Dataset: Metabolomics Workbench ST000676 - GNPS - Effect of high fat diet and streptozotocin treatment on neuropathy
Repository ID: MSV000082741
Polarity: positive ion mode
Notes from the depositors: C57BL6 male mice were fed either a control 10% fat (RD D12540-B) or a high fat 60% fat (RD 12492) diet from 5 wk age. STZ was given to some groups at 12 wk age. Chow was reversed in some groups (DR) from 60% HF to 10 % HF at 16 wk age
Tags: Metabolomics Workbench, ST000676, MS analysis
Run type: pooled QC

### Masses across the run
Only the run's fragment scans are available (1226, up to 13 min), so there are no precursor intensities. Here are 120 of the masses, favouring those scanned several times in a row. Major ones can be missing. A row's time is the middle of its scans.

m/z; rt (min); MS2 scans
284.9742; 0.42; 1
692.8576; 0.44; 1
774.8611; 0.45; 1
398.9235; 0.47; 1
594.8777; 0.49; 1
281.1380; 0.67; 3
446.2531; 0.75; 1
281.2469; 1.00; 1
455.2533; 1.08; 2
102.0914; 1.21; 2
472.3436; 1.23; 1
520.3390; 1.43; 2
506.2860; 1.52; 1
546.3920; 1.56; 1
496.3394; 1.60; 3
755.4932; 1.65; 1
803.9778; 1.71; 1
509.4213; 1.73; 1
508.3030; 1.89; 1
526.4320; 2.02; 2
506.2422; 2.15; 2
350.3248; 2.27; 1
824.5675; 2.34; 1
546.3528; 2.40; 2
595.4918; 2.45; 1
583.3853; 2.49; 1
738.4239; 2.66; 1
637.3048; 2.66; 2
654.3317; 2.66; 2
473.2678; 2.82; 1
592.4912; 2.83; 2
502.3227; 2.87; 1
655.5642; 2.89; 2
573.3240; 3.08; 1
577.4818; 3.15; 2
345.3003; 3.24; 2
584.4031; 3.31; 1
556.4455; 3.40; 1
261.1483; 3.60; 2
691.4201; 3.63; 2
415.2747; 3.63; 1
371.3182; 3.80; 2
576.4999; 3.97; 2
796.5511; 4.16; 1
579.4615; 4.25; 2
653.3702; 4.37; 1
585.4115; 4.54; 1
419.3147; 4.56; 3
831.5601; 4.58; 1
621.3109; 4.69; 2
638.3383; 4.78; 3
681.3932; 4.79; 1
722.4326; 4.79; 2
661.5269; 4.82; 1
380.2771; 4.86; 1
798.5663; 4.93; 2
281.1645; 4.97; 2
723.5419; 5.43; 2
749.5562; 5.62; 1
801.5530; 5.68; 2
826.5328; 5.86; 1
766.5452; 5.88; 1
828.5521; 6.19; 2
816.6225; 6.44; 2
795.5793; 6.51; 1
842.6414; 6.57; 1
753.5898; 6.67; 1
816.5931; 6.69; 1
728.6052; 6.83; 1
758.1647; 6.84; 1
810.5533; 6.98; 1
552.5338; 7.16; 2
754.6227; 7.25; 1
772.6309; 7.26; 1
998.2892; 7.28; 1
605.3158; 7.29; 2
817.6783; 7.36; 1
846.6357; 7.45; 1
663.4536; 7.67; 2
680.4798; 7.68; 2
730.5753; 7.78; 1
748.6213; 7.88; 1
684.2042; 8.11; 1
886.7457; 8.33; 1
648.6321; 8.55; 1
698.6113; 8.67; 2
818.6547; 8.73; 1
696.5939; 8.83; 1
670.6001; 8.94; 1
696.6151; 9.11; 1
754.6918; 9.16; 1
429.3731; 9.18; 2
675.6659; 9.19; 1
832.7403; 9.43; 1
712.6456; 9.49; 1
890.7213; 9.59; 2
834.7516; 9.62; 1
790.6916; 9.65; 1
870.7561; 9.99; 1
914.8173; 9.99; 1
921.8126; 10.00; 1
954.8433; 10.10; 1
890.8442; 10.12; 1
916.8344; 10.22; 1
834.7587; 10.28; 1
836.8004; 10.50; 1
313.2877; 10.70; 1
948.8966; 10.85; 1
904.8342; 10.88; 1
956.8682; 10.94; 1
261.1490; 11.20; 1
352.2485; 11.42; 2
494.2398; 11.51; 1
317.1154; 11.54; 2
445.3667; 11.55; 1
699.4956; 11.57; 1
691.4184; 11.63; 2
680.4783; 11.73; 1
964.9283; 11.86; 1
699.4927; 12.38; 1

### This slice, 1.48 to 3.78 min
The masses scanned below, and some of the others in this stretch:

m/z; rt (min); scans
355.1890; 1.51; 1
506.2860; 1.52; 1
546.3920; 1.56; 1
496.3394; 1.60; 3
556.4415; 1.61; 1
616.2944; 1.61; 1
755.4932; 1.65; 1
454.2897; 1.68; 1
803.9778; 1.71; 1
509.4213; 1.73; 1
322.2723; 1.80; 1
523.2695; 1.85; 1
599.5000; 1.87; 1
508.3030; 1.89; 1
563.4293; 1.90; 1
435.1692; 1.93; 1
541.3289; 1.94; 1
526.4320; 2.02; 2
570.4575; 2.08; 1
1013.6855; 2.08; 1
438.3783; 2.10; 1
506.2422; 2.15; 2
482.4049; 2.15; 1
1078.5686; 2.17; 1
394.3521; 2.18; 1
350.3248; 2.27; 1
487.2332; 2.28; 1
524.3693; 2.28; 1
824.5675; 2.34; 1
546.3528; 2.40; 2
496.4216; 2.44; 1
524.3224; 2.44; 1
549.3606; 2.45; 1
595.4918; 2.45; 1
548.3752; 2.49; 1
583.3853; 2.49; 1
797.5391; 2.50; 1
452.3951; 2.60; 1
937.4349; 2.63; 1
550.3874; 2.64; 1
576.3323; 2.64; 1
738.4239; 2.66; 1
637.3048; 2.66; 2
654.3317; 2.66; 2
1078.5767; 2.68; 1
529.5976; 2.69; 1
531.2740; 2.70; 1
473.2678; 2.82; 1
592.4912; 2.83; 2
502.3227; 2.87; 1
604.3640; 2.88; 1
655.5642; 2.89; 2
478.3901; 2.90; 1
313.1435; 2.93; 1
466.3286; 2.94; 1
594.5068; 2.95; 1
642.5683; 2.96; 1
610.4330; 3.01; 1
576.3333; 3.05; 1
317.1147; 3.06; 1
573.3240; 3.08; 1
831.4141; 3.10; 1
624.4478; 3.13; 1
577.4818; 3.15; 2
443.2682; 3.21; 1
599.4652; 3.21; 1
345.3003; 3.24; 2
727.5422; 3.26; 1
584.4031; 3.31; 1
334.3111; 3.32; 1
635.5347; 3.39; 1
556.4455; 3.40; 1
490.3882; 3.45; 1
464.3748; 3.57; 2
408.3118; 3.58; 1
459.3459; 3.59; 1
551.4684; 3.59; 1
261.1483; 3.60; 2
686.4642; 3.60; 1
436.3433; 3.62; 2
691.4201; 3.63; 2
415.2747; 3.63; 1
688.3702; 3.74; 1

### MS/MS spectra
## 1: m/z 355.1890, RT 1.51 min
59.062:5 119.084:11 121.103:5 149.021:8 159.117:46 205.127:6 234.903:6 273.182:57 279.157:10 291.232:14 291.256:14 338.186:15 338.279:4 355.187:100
Fragments with one fitting formula: 159.117 C12H15+. Ranked ion formulas (unconfirmed): C20H28NaO4+ 0.11.

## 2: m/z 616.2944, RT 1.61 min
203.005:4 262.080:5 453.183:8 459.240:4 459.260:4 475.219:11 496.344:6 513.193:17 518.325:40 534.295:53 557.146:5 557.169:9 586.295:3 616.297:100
Ranked ion formulas (unconfirmed): C33H46NO8S+ 0.11.

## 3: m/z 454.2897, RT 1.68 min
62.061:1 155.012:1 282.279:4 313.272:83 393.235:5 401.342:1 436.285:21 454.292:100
A weak lead: LPE 16:0, C21H44NO7P, [M+H]+. (p = 0.61).
Assigned peaks: 282.279 C18H36NO+ (C3H9O6P lost); 313.272 C19H37O3+ (C2H8NO4P lost); 436.285 C21H43NO6P+ (H2O lost); 454.292 C21H45NO7P+ precursor

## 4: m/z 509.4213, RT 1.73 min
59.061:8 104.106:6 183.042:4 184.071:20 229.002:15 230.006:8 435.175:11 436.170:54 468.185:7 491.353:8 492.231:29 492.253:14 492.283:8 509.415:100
Fragments with one fitting formula: 104.106 C5H14NO+, 59.061 C2H7N2+.

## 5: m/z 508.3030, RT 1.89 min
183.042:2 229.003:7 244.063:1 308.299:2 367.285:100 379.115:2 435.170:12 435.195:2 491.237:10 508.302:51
Composition C24H47NO8P+; not identified further. (p = 0.97). Class: Glycerophospholipids.
Assigned peaks: 367.285 C22H39O4+ (C2H8NO4P lost); 508.302 C24H47NO8P+ precursor

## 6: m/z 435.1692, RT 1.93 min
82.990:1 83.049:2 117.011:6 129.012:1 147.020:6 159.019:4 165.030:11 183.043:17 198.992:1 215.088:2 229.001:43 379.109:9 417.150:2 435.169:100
Likely formula C19H32O7P2 ([M+H]+, ion C19H33O7P2+). (p = 0.95). Class: Benzene and substituted derivatives.
Possible structures for C19H32O7P2 [M+H]+ (probability): CC(C)(C)c1ccc(OP2OCC(CO)(COP(O)O)CO2)c(C(C)(C)C)c1 (in silico), p=0.20; something else, p=0.80
Assigned peaks: 147.020 C5H8O3P+; 159.019 C6H8O3P+; 183.043 C12H7O2+; 229.001 C5H11O6P2+; 379.109 C15H25O7P2+ (C4H8 lost); 435.169 C19H33O7P2+ precursor

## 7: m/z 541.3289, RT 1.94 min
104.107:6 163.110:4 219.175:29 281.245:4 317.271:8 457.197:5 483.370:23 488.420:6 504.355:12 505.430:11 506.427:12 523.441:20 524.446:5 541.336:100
Fragments with one fitting formula: 104.107 C5H14NO+.

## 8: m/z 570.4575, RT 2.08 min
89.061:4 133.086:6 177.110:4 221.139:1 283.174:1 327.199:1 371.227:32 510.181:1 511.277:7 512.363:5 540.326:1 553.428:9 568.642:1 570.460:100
Likely formula C29H60O9 ([M+NH4]+, ion C29H64NO9+). (p = 0.95).
Possible structures for C29H60O9 [M+NH4]+ (probability): CCCCCCCCCCCC(C)OCCOCCOCCOCCOCCOCCOCCOCCO, p=0.23; CCCCCCCCCCCCCOCCOCCOCCOCCOCCOCCOCCOCCO, p=0.06; CCCCCCC(CCCCCC)OCCOCCOCCOCCOCCOCCOCCOCCO (in silico), p=0.03; something else, p=0.68
Assigned peaks: 89.061 C4H9O2+; 133.086 C6H13O3+; 283.174 C12H27O7+; 371.227 C16H35O9+ (C13H29N lost); 553.428 C29H61O9+ (NH3 lost); 570.460 C29H64NO9+ precursor

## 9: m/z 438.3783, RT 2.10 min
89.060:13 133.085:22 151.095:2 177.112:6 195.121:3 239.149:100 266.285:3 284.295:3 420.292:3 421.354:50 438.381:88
Likely formula C23H48O6 ([M+NH4]+, ion C23H52NO6+). (p = 0.98). Class: Organooxygen compounds.
Possible structures for C23H48O6 [M+NH4]+ (probability): 2-[2-[2-[2-(2-tridecoxyethoxy)ethoxy]ethoxy]ethoxy]ethanol, CCCCCCCCCCCCCOCCOCCOCCOCCOCCO, p=0.20; CCCCCCCCCCCC(C)OCCOCCOCCOCCOCCO (in silico), p=0.08; CC(C)CC(C)CCCC(C)CCOCCOCCOCCOCCOCCO, p=0.03; something else, p=0.69
Assigned peaks: 239.149 C10H23O6+ (C13H29N lost); 421.354 C23H49O6+ (NH3 lost); 438.381 C23H52NO6+ precursor

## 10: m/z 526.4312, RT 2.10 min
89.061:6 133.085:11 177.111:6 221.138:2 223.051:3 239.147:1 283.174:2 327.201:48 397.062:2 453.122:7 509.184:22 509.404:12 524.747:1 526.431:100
Likely formula C27H56O8 ([M+NH4]+, ion C27H60NO8+). (p = 0.92). Class: Organooxygen compounds.
Assigned peaks: 327.201 C14H31O8+ (C13H29N lost); 509.404 C27H57O8+ (NH3 lost); 526.431 C27H60NO8+ precursor

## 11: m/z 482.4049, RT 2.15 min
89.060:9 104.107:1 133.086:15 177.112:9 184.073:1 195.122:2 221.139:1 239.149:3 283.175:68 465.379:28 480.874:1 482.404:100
Likely formula C25H52O7 ([M+NH4]+, ion C25H56NO7+). (p = 0.94). Class: Organooxygen compounds.
Possible structures for C25H52O7 [M+NH4]+ (probability): CCCCCCCCCCCCCOCCOCCOCCOCCOCCOCCO, p=0.22; CCCCCCCCCCCC(C)OCCOCCOCCOCCOCCOCCO (in silico), p=0.10; something else, p=0.68
Assigned peaks: 239.149 C10H23O6+; 283.175 C12H27O7+ (C13H29N lost); 465.379 C25H53O7+ (NH3 lost); 482.404 C25H56NO7+ precursor

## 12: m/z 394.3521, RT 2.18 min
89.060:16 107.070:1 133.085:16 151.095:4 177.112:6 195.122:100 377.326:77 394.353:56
Likely formula C21H44O5 ([M+NH4]+, ion C21H48NO5+). (p = 0.95). Class: Organooxygen compounds.
Possible structures for C21H44O5 [M+NH4]+ (probability): 2-[2-[2-(2-tridecoxyethoxy)ethoxy]ethoxy]ethanol, CCCCCCCCCCCCCOCCOCCOCCOCCO, p=0.26; 2-[2-[2-[2-(11-methyldodecoxy)ethoxy]ethoxy]ethoxy]ethanol, CC(C)CCCCCCCCCCOCCOCCOCCOCCO, p=0.03; something else, p=0.71
Assigned peaks: 195.122 C8H19O5+ (C13H29N lost); 377.326 C21H45O5+ (NH3 lost); 394.353 C21H48NO5+ precursor

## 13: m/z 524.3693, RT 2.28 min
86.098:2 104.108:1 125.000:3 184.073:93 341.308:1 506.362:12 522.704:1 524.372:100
Lipid LPC 18:0 (C26H54NO7P, [M+H]+), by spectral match. Belongs to lysophosphatidylcholine.
Assigned peaks: 104.108 C5H14NO+; 184.073 C5H15NO4P+; 506.362 C26H53NO6P+ (H2O lost); 524.372 C26H55NO7P+ precursor

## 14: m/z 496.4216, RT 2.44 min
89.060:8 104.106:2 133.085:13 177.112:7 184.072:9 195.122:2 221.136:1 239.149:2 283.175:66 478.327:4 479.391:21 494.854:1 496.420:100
Likely formula C26H54O7 ([M+NH4]+, ion C26H58NO7+). (p = 0.98). Class: Organooxygen compounds.
Possible structures for C26H54O7 [M+NH4]+ (probability): 3,6,9,12,15,18-Hexaoxadotriacontan-1-ol, CCCCCCCCCCCCCCOCCOCCOCCOCCOCCOCCO, p=0.48; CCCCCCCCCCCCC(C)OCCOCCOCCOCCOCCOCCO (in silico), p=0.05; something else, p=0.47
Assigned peaks: 283.175 C12H27O7+; 479.391 C26H55O7+ (NH3 lost); 496.420 C26H58NO7+ precursor

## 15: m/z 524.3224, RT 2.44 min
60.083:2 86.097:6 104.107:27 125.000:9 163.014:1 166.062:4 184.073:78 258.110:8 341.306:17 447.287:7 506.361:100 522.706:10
Fragments with one fitting formula: 104.107 C5H14NO+, 86.097 C5H12N+.

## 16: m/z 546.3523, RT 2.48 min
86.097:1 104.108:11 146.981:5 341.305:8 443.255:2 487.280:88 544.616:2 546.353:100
C26H54NO7P, seen as [M+Na]+: LPC 18:0. The spectrum gives chain length, not branching or attachment site. Belongs to lysophosphatidylcholine.
Assigned peaks: 104.108 C5H14NO+; 146.981 C2H5NaO4P+; 341.305 C21H41O3+; 443.255 C21H41NaO6P+ (C5H13NO lost); 487.280 C23H45NaO7P+ (C3H9N lost); 546.353 C26H54NNaO7P+ precursor

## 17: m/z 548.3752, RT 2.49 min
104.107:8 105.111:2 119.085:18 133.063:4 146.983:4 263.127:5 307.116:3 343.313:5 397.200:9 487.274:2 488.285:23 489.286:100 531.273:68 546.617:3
Fragments with one fitting formula: 119.085 C9H11+, 104.107 C5H14NO+.

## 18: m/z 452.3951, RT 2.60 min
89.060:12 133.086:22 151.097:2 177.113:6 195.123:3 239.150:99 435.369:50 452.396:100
Likely formula C24H50O6 ([M+NH4]+, ion C24H54NO6+). (p = 0.98). Class: Organooxygen compounds.
Possible structures for C24H50O6 [M+NH4]+ (probability): CCCCCCCCCCCCCCOCCOCCOCCOCCOCCO, p=0.43; CCCCCCCCCCCCC(C)OCCOCCOCCOCCOCCO (in silico), p=0.05; something else, p=0.52
Assigned peaks: 239.150 C10H23O6+; 435.369 C24H51O6+ (NH3 lost); 452.396 C24H54NO6+ precursor

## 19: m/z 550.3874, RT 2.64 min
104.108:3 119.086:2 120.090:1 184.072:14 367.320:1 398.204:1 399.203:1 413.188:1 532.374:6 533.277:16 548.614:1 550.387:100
LPC 20:1, C28H56NO7P, [M+H]+; lysophosphatidylcholine by its class-specific fragments. Double-bond position and branching are not determined.
Assigned peaks: 104.108 C5H14NO+; 119.086 C9H11+; 184.072 C5H15NO4P+; 532.374 C28H55NO6P+ (H2O lost); 550.387 C28H57NO7P+ precursor

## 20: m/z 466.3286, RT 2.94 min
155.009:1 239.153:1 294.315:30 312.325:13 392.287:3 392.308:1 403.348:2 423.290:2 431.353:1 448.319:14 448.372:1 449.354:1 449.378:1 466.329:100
Likely formula C23H48NO6P ([M+H]+, ion C23H49NO6P+). (p = 0.98). Class: Glycerophospholipids.
Assigned peaks: 294.315 C20H40N+ (C3H9O6P lost); 312.325 C20H42NO+ (C3H7O5P lost); 423.290 C21H44O6P+ (C2H5N lost); 448.319 C23H47NO5P+ (H2O lost); 466.329 C23H49NO6P+ precursor

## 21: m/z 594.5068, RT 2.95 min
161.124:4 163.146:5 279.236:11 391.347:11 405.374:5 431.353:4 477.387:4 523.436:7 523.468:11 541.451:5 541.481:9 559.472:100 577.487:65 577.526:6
Likely formula C36H64O5 ([M+NH4]+, ion C36H68NO5+). (p = 0.92).
Assigned peaks: 391.347 C25H45NO2+•; 405.374 C27H49O2+ (C9H19NO3 lost); 523.436 C32H59O5+ (C4H9N lost); 541.481 C33H65O5+ (C3H3N lost); 559.472 C36H63O4+ (H2O + NH3 lost); 577.487 C36H65O5+ (NH3 lost)

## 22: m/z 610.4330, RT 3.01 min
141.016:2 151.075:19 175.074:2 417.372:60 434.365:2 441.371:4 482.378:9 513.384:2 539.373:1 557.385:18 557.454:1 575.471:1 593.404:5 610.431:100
Likely formula C34H56O8 ([M+NH4]+, ion C34H60NO8+). (p = 1.00). Class: Prenol lipids.
Possible structures for C34H56O8 [M+NH4]+ (probability): Cc1c(OC2OC(C(=O)O)C(O)C(O)C2O)cc2c(c1C)OC(C)(CCCC(C)CCCC(C)CCCC(C)C)CC2 (in silico), p=0.19; something else, p=0.81
Assigned peaks: 151.075 C9H11O2+; 417.372 C28H49O2+ (C6H11NO6 lost); 441.371 C30H49O2+ (C4H11NO6 lost); 482.378 C32H50O3+•; 557.385 C34H53O6+ (2 H2O + NH3 lost); 593.404 C34H57O8+ (NH3 lost); 610.431 C34H60NO8+ precursor

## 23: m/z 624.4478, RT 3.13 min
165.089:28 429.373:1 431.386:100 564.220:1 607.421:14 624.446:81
Likely formula C35H58O8 ([M+NH4]+, ion C35H62NO8+). (p = 1.00). Class: Prenol lipids.
Possible structures for C35H58O8 [M+NH4]+ (probability): Cc1c(C)c2c(c(C)c1OC1OC(C(=O)O)C(O)C(O)C1O)CCC(C)(CCCC(C)CCCC(C)CCCC(C)C)O2 (in silico), p=0.23; something else, p=0.77
Assigned peaks: 431.386 C29H51O2+ (C6H11NO6 lost); 607.421 C35H59O8+ (NH3 lost); 624.446 C35H62NO8+ precursor

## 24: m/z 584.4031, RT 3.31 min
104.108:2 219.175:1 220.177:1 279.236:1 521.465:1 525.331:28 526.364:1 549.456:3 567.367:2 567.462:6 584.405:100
Ion formula probably C30H60NNaO6P+. This ion alone may not settle the call. (p = 0.70).
Assigned peaks: 104.108 C5H14NO+; 219.175 C15H23O+; 525.331 C27H51NaO6P+ (C3H9N lost); 584.405 C30H60NNaO6P+ precursor

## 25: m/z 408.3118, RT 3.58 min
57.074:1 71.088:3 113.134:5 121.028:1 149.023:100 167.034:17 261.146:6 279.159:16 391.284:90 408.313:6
Likely formula C24H38O4 ([M+NH4]+, ion C24H42NO4+). (p = 0.87). Class: Benzene and substituted derivatives.
Assigned peaks: 149.023 C8H5O3+; 167.034 C8H7O4+; 279.159 C16H23O4+ (C8H19N lost); 391.284 C24H39O4+ (NH3 lost); 408.313 C24H42NO4+ precursor

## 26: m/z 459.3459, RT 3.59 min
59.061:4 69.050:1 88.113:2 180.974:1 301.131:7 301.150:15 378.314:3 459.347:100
Fragments with one fitting formula: 88.113 C5H14N+, 59.061 C2H7N2+.

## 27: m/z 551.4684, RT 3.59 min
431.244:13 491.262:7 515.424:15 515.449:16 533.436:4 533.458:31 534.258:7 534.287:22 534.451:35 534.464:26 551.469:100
Mass differences fit H2O to 533.458, 2 H2O to 515.449.

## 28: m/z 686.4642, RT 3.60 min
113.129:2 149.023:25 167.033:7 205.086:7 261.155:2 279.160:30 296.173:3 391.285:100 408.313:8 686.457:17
Ion formula probably C40H64NO8+. This ion alone may not settle the call. (p = 0.69).
Assigned peaks: 149.023 C8H5O3+; 167.033 C8H7O4+; 205.086 C12H13O3+; 279.160 C16H23O4+; 391.285 C24H39O4+; 408.313 C24H42NO4+; 686.457 C40H64NO8+ precursor

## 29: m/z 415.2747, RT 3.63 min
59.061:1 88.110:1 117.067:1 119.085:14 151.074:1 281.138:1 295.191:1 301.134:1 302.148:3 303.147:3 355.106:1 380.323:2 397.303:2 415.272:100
Fragments with one fitting formula: 119.085 C9H11+, 59.061 C2H7N2+.

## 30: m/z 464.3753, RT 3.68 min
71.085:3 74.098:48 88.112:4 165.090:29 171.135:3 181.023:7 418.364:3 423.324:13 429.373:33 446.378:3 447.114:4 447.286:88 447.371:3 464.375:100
Ion formula probably C28H50NO4+. This scan alone may not settle the call.

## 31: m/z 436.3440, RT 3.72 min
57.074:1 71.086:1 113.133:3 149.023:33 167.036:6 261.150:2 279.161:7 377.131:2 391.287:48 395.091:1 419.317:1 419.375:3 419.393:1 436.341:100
Ion formula probably C26H46NO4+. This scan alone may not settle the call.

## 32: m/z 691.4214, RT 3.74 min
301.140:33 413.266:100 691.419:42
Ion formula probably C40H60NaO8+. This scan alone may not settle the call. (p = 0.88).
Assigned peaks: 301.140 C16H22NaO4+; 691.419 C40H60NaO8+ precursor

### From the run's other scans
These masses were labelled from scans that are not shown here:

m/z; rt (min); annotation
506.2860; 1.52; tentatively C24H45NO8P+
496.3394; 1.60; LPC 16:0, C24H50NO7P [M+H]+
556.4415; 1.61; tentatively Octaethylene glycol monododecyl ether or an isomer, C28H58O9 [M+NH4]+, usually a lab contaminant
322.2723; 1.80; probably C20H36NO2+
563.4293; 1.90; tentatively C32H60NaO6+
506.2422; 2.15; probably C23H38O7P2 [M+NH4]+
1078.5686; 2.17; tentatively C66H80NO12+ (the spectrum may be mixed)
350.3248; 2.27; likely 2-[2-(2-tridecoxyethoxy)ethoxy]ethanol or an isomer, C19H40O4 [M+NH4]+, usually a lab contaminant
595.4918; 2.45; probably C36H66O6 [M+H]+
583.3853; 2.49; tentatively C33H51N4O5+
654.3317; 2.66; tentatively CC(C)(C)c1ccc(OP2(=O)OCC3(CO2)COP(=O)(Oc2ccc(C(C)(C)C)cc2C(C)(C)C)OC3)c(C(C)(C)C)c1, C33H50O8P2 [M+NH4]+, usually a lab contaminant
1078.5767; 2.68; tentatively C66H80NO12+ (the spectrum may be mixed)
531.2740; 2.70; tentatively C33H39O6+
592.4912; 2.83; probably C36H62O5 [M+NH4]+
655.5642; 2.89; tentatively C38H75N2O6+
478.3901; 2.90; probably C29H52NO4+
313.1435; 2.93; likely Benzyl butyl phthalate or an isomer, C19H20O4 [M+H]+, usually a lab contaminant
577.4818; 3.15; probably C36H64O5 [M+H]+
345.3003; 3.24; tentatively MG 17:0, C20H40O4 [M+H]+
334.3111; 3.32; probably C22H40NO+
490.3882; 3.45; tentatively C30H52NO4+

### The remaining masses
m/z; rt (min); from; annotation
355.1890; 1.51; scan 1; no label
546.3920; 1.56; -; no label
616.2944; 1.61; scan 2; no label
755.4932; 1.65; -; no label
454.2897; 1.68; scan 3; tentatively LPE 16:0, C21H44NO7P [M+H]+
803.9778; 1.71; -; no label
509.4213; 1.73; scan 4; no label
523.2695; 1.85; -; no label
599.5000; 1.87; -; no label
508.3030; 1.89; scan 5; C24H47NO8P+
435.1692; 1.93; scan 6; probably C19H32O7P2 [M+H]+
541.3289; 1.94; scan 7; no label
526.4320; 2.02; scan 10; probably C27H56O8 [M+NH4]+, in a PEG-type series, so probably a contaminant
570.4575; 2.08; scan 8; probably C29H60O9 [M+NH4]+, in a PEG-type series, so probably a contaminant
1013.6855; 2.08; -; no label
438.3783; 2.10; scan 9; probably C23H48O6 [M+NH4]+, in a PEG-type series, so probably a contaminant
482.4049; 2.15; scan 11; probably C25H52O7 [M+NH4]+, in a PEG-type series, so probably a contaminant
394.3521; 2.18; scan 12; probably C21H44O5 [M+NH4]+, in a PEG-type series, so probably a contaminant
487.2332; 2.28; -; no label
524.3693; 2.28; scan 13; putatively LPC 18:0, C26H54NO7P [M+H]+
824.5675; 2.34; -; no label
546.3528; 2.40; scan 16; putatively LPC 18:0, C26H54NO7P [M+Na]+
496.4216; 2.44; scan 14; probably C26H54O7 [M+NH4]+, in a PEG-type series, so probably a contaminant
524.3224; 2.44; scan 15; no label
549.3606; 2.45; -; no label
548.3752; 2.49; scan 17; no label
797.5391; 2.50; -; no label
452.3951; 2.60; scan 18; probably C24H50O6 [M+NH4]+, in a PEG-type series, so probably a contaminant
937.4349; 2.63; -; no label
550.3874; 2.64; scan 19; LPC 20:1, C28H56NO7P [M+H]+
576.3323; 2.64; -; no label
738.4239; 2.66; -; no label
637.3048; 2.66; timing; probably [M+H]+ of the molecule that gives 654.3317 (C33H50O8P2), usually a lab contaminant
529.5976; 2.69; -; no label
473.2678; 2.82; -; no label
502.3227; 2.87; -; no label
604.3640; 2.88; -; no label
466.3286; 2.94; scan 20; probably C23H48NO6P [M+H]+
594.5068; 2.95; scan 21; probably C36H64O5 [M+NH4]+
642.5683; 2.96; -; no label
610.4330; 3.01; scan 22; probably C34H56O8 [M+NH4]+
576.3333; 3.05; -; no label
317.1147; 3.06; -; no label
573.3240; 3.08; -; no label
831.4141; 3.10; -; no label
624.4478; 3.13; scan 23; probably C35H58O8 [M+NH4]+
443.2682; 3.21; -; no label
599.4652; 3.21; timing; probably [M+Na]+ of the molecule that gives 577.4818 (C36H64O5)
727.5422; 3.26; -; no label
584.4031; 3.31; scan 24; tentatively C30H60NNaO6P+
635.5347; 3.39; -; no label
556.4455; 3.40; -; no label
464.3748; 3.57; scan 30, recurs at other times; tentatively C28H50NO4+ (perhaps background, or a peak's tail)
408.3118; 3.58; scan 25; probably C24H38O4 [M+NH4]+
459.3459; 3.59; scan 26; no label
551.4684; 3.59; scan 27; no label
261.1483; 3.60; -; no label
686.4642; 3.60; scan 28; tentatively C40H64NO8+
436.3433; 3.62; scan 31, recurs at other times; tentatively C26H46NO4+ (perhaps background, or a peak's tail)
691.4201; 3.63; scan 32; tentatively C40H60NaO8+
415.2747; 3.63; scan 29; no label
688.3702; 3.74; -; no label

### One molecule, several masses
- At 2.66 min, 2 masses probably come from one molecule, tentatively CC(C)(C)c1ccc(OP2(=O)OCC3(CO2)COP(=O)(Oc2ccc(C(C)(C)C)cc2C(C)(C)C)OC3)c(C(C)(C)C)c1 (C33H50O8P2), usually a lab contaminant: 654.3317 [M+NH4]+ and 637.3048 [M+H]+.
- At 3.15 min, 2 masses probably come from one molecule, C36H64O5: 577.4818 [M+H]+ and 599.4652 [M+Na]+.